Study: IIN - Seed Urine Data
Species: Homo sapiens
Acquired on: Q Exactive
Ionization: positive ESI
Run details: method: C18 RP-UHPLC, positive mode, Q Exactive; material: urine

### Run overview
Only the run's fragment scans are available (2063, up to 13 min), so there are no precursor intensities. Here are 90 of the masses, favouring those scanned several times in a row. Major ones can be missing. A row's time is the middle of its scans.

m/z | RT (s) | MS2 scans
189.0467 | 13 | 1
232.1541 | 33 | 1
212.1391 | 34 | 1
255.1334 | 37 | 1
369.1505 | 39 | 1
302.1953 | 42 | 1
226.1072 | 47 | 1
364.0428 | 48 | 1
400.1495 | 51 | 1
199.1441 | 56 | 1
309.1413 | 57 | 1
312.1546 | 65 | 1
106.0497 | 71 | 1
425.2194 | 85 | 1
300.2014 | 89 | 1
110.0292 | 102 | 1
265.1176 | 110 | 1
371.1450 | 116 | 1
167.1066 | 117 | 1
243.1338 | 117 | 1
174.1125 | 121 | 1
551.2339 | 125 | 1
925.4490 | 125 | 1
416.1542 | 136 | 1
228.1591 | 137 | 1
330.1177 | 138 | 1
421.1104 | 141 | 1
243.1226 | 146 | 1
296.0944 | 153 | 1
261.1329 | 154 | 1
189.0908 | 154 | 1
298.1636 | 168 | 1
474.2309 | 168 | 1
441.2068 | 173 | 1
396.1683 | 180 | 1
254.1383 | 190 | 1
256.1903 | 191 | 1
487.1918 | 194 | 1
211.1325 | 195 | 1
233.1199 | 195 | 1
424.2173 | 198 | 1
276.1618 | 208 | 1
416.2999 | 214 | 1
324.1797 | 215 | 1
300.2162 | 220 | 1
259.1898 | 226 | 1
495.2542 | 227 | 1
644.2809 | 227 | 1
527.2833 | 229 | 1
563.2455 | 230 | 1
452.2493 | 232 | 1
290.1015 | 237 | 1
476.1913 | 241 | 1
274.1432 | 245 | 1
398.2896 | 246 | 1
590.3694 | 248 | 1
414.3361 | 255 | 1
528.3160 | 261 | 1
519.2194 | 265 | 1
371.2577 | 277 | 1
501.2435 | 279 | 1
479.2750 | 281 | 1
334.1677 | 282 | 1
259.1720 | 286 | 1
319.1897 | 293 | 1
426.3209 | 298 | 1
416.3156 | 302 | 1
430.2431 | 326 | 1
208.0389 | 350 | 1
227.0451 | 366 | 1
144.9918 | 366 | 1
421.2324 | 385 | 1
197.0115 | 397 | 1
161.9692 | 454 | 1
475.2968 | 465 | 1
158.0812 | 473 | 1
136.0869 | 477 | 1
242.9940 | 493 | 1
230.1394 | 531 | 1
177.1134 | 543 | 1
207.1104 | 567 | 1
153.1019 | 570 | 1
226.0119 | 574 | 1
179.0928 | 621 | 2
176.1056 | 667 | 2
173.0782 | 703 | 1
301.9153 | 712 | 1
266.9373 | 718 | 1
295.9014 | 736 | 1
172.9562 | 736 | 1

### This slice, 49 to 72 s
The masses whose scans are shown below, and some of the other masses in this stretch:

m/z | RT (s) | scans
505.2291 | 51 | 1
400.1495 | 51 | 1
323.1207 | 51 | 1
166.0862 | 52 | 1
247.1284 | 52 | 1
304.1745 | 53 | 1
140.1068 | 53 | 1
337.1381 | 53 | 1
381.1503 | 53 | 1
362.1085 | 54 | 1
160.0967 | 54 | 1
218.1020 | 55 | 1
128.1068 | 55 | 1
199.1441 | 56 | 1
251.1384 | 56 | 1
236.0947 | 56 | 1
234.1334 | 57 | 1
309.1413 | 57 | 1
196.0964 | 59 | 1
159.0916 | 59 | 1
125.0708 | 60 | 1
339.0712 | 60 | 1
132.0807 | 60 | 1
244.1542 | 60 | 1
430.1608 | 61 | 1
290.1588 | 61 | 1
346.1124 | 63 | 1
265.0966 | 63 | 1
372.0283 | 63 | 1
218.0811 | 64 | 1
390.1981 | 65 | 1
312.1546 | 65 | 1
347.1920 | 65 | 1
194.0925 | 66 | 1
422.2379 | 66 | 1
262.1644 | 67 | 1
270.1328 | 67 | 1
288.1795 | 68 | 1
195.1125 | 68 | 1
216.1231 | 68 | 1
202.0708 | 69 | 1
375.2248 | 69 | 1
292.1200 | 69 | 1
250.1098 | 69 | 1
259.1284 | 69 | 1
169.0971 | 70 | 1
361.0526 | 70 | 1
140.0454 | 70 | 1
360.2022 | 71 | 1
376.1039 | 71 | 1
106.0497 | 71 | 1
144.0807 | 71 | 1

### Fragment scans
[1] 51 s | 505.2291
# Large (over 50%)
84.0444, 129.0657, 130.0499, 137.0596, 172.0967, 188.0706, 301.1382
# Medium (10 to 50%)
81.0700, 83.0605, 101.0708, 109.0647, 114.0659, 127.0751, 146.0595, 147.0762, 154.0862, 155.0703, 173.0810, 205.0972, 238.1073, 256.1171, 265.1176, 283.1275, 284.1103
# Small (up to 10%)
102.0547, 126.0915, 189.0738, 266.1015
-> Fragments: 301.1382 C13H21N2O6+, 188.0706 C11H10NO2+, 172.0967 C8H14NO3+, 137.0596 C8H9O2+. Ion C24H33N4O8+, likely [M+H]+ of C24H32N4O8; structure open.

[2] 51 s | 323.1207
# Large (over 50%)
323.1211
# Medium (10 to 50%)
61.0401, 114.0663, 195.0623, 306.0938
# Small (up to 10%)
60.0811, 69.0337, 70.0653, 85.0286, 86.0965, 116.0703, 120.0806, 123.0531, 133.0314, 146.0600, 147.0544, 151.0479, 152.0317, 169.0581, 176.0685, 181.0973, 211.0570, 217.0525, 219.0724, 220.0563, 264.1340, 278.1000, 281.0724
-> Peaks explained: 306.0938 C13H17NNaO6+, 195.0623 C8H12NaO4+, 85.0286 C4H5O2+. Ion C13H20N2NaO6+, likely [M+Na]+ of C13H20N2O6; structure open. Likely class: Carboxylic acids and derivatives.

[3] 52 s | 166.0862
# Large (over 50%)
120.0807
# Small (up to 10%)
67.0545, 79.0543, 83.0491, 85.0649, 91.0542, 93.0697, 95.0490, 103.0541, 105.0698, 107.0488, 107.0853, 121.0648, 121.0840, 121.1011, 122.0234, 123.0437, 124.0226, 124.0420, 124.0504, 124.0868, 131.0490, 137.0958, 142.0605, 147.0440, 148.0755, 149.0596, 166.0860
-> The ion is C9H12NO2+.

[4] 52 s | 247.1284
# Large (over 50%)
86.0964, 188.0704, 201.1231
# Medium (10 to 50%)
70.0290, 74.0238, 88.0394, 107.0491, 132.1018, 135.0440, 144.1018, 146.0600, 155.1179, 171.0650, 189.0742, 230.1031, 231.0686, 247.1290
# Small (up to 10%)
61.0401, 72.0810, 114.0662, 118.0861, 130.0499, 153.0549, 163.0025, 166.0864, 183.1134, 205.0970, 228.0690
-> Peaks explained: 201.1231 C9H17N2O3+, 86.0964 C5H12N+. Ion C10H19N2O5+, likely [M+H]+ of C10H18N2O5; structure open.
Possible structures for C10H18N2O5 [M+H]+ (probability): Asp-Ile, CCC(C)C(NC(=O)C(N)CC(=O)O)C(=O)O 7%; beta-Aspartylleucine, CC(C)CC(NC(=O)CC(N)C(=O)O)C(=O)O 5%; beta-Asp-Ile, CCC(C)C(NC(=O)CC(N)C(=O)O)C(=O)O 5%; aspartylleucine, CC(C)CC(NC(=O)C(N)CC(=O)O)C(=O)O 4%; not listed 79%

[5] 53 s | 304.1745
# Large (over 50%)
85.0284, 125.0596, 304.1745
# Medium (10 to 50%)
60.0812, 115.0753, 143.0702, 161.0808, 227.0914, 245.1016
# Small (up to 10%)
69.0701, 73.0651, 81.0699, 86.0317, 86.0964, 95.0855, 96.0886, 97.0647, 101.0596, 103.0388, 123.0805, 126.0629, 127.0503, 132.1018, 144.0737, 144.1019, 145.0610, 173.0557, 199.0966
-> Peaks explained: 125.0596 C7H9O2+, 85.0284 C4H5O2+. acylcarnitine; CAR 7:1;O2; C14H25NO6; [M+H]+.

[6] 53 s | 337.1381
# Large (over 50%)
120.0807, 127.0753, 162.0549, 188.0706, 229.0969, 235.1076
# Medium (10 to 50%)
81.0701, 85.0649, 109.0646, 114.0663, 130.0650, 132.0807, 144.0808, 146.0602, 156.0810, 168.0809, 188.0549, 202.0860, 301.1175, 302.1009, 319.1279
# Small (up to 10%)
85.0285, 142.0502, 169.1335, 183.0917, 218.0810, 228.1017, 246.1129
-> Peaks explained: 127.0753 C7H11O2+, 120.0807 C8H10N+. Ion C16H21N2O6+, likely [M+H]+ of C16H20N2O6; structure open.

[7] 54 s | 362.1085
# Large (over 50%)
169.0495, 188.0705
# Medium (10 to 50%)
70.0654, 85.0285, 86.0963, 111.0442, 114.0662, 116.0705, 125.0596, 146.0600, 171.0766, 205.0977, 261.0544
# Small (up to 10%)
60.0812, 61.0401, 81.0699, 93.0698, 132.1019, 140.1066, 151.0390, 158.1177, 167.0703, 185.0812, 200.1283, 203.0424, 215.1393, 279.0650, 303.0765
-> Fragments: 188.0705 C11H10NO2+, 169.0495 C8H9O4+, 125.0596 C7H9O2+, 111.0442 C6H7O2+. The ion is C14H20NO10+.

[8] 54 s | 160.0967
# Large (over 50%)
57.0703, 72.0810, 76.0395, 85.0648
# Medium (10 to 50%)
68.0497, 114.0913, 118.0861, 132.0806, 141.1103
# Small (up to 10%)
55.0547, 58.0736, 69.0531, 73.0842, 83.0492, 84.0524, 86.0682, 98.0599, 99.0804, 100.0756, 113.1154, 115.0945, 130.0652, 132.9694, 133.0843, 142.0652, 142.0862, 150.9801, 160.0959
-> Assigned ions: 118.0861 C5H12NO2+, 114.0913 C6H12NO+, 85.0648 C5H9O+, 76.0395 C2H6NO2+, 72.0810 C4H10N+, 57.0703 C4H9+. Ion C7H14NO3+, likely [M+H]+ of C7H13NO3; structure open.
Possible structures for C7H13NO3 [M+H]+ (probability): Gly-C5:0, CCCCC(=O)NCC(=O)O 20%; Isovalerylglycine, CC(C)CC(=O)NCC(=O)O 8%; not listed 72%

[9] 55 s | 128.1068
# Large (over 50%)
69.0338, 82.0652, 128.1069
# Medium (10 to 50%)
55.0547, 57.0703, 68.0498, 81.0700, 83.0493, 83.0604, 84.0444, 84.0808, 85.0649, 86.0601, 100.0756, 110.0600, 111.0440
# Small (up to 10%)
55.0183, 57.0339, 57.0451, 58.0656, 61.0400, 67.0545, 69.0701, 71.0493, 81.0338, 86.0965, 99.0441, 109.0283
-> The ion is C7H14NO+.

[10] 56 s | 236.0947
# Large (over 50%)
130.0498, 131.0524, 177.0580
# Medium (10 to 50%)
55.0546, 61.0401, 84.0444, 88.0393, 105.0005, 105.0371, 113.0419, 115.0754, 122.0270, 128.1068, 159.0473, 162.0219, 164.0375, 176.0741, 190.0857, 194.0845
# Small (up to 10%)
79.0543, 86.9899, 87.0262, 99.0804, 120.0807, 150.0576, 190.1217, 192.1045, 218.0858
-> Assigned ions: 177.0580 C7H13O3S+, 131.0524 C6H11OS+, 130.0498 C5H8NO3+, 122.0270 C3H8NO2S+. Ion C9H18NO4S+, likely [M+H]+ of C9H17NO4S; structure open. Likely class: Carboxylic acids and derivatives.
Possible structures for C9H17NO4S [M+H]+ (probability): 2-acetamido-3-(4-hydroxybutan-2-ylsulfanyl)propanoic acid, CC(=O)NC(CSC(C)CCO)C(=O)O 12%; CC(=O)NC(CSCC(C)CO)C(=O)O 5%; not listed 83%

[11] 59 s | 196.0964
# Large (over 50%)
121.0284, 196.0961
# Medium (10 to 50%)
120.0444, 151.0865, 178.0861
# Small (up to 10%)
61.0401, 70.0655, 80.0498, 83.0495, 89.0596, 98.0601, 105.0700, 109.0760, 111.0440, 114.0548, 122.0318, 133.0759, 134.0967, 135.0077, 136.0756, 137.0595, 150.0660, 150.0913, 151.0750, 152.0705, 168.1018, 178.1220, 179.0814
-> Assigned product ions: 178.0861 C10H12NO2+, 121.0284 C7H5O2+, 120.0444 C7H6NO+. The ion is C10H14NO3+.

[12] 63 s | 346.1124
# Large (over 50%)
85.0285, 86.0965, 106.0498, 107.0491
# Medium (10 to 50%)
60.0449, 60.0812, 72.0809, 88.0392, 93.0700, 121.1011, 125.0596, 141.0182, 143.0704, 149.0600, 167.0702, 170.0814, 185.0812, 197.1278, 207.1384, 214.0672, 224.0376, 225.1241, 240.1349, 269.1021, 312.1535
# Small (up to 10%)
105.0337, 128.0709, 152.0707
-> Fragment formulas: 106.0498 C3H8NO3+, 86.0965 C5H12N+, 85.0285 C4H5O2+. The ion is C14H20NO9+.

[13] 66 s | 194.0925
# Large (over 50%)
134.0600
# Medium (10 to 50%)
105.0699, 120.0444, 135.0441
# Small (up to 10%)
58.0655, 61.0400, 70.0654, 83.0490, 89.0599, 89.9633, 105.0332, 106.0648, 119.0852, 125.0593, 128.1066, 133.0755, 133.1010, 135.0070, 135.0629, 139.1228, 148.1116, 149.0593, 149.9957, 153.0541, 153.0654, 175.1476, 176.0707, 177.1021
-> Fragments: 135.0441 C8H7O2+, 134.0600 C8H8NO+, 120.0444 C7H6NO+, 105.0699 C8H9+. The ion is C9H12N3O2+.

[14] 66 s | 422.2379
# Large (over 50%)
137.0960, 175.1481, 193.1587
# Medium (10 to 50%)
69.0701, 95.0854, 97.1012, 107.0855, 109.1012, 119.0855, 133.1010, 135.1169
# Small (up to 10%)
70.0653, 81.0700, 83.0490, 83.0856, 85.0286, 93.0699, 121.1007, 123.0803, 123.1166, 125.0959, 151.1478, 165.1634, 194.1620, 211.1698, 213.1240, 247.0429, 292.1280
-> Fragment formulas: 193.1587 C13H21O+, 175.1481 C13H19+, 137.0960 C9H13O+. Best ion formula, uncertain: C19H36NO9+.

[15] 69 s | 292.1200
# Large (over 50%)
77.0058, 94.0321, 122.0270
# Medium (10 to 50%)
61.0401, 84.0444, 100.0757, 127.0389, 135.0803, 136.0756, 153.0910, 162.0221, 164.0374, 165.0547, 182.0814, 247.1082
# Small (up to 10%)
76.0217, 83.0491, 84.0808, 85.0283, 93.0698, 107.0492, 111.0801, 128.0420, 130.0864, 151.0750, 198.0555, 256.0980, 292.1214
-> Tentative formulas, best first: C12H22NO5S+ 0.73. The first would be C12H21NO5S as [M+H]+. Under C12H22NO5S+: fragments: 162.0221 C5H8NO3S+, 122.0270 C3H8NO2S+, 94.0321 C2H8NOS+, 77.0058 C2H5OS+.

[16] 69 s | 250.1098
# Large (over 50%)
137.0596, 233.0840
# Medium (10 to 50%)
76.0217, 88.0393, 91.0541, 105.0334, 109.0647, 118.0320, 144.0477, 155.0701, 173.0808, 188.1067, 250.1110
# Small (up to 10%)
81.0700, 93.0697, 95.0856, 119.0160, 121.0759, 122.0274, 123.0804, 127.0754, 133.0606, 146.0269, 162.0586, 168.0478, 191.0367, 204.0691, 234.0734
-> Losses from the precursor: NH3 to 233.0840. Fragment formulas: 233.0840 C10H17O4S+, 137.0596 C8H9O2+. Best ion formula, uncertain: C10H20NO4S+.

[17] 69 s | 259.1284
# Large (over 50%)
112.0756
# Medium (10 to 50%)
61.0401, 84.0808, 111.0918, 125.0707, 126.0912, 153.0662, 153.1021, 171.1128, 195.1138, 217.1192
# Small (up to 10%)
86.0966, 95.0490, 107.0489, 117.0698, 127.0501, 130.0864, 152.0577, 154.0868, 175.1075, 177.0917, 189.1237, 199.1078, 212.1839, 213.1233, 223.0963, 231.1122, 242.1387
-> Ion C11H19N2O5+, likely [M+H]+ of C11H18N2O5; structure open. Likely class: Carboxylic acids and derivatives.

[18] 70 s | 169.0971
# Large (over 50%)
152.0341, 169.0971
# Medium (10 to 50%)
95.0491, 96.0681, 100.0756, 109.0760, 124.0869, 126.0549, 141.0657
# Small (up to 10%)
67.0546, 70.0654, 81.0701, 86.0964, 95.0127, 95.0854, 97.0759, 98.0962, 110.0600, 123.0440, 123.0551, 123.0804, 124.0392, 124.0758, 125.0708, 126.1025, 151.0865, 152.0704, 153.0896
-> Losses from the precursor: NH3 to 152.0704, H2O to 151.0865, C2H4 to 141.0657, C2H4O2 to 109.0760. Peaks explained: 141.0657 C6H9N2O2+, 126.0549 C6H8NO2+, 109.0760 C6H9N2+, 100.0756 C5H10NO+, 95.0491 C6H7O+, 95.0127 C5H3O2+. Ion C8H13N2O2+, likely [M+H]+ of C8H12N2O2; structure open.

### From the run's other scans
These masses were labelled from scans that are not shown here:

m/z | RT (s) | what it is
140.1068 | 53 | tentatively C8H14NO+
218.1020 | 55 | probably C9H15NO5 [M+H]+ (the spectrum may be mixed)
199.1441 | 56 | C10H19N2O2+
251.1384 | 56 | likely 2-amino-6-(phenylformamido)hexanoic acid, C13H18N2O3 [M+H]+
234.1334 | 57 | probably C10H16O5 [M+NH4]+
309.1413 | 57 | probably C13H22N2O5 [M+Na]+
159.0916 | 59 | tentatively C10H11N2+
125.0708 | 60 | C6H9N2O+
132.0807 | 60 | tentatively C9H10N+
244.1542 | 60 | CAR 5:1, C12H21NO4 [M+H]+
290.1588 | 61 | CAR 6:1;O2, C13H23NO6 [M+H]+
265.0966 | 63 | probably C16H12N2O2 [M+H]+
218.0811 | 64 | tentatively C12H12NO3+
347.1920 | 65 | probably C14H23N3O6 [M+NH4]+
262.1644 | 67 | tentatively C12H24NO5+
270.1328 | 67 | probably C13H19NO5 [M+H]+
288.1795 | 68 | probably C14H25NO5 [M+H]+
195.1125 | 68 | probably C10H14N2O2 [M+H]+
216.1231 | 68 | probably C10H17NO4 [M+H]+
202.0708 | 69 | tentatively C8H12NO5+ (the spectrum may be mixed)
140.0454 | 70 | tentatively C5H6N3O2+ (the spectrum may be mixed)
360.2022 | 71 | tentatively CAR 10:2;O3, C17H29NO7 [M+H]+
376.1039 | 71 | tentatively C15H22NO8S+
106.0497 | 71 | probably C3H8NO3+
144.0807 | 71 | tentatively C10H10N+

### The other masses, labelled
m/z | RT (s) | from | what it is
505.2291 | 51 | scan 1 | probably C24H32N4O8 [M+H]+
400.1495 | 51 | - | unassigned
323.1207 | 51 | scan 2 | probably C13H20N2O6 [M+Na]+
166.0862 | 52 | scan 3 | C9H12NO2+
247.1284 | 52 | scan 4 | probably C10H18N2O5 [M+H]+
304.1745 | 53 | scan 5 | CAR 7:1;O2, C14H25NO6 [M+H]+
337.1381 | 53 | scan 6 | probably C16H20N2O6 [M+H]+
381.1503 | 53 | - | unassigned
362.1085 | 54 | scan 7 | C14H20NO10+
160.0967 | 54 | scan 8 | probably C7H13NO3 [M+H]+
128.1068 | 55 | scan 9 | C7H14NO+
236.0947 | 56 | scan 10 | probably C9H17NO4S [M+H]+
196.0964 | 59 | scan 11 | C10H14NO3+
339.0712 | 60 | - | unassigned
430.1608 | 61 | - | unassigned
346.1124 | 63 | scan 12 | C14H20NO9+
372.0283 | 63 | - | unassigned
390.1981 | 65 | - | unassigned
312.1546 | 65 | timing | probably [M+H-H2O]+ of the molecule that gives 347.1920 (C14H23N3O6)
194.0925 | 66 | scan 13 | C9H12N3O2+
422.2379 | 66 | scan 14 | tentatively C19H36NO9+
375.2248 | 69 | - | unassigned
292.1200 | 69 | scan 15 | unassigned
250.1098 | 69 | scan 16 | tentatively C10H20NO4S+
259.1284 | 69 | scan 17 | probably C11H18N2O5 [M+H]+
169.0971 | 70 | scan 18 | probably C8H12N2O2 [M+H]+
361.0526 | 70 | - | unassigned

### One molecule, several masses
- At 65 s, 2 masses probably come from one molecule, C14H23N3O6: 347.1920 [M+NH4]+ and 312.1546 [M+H-H2O]+.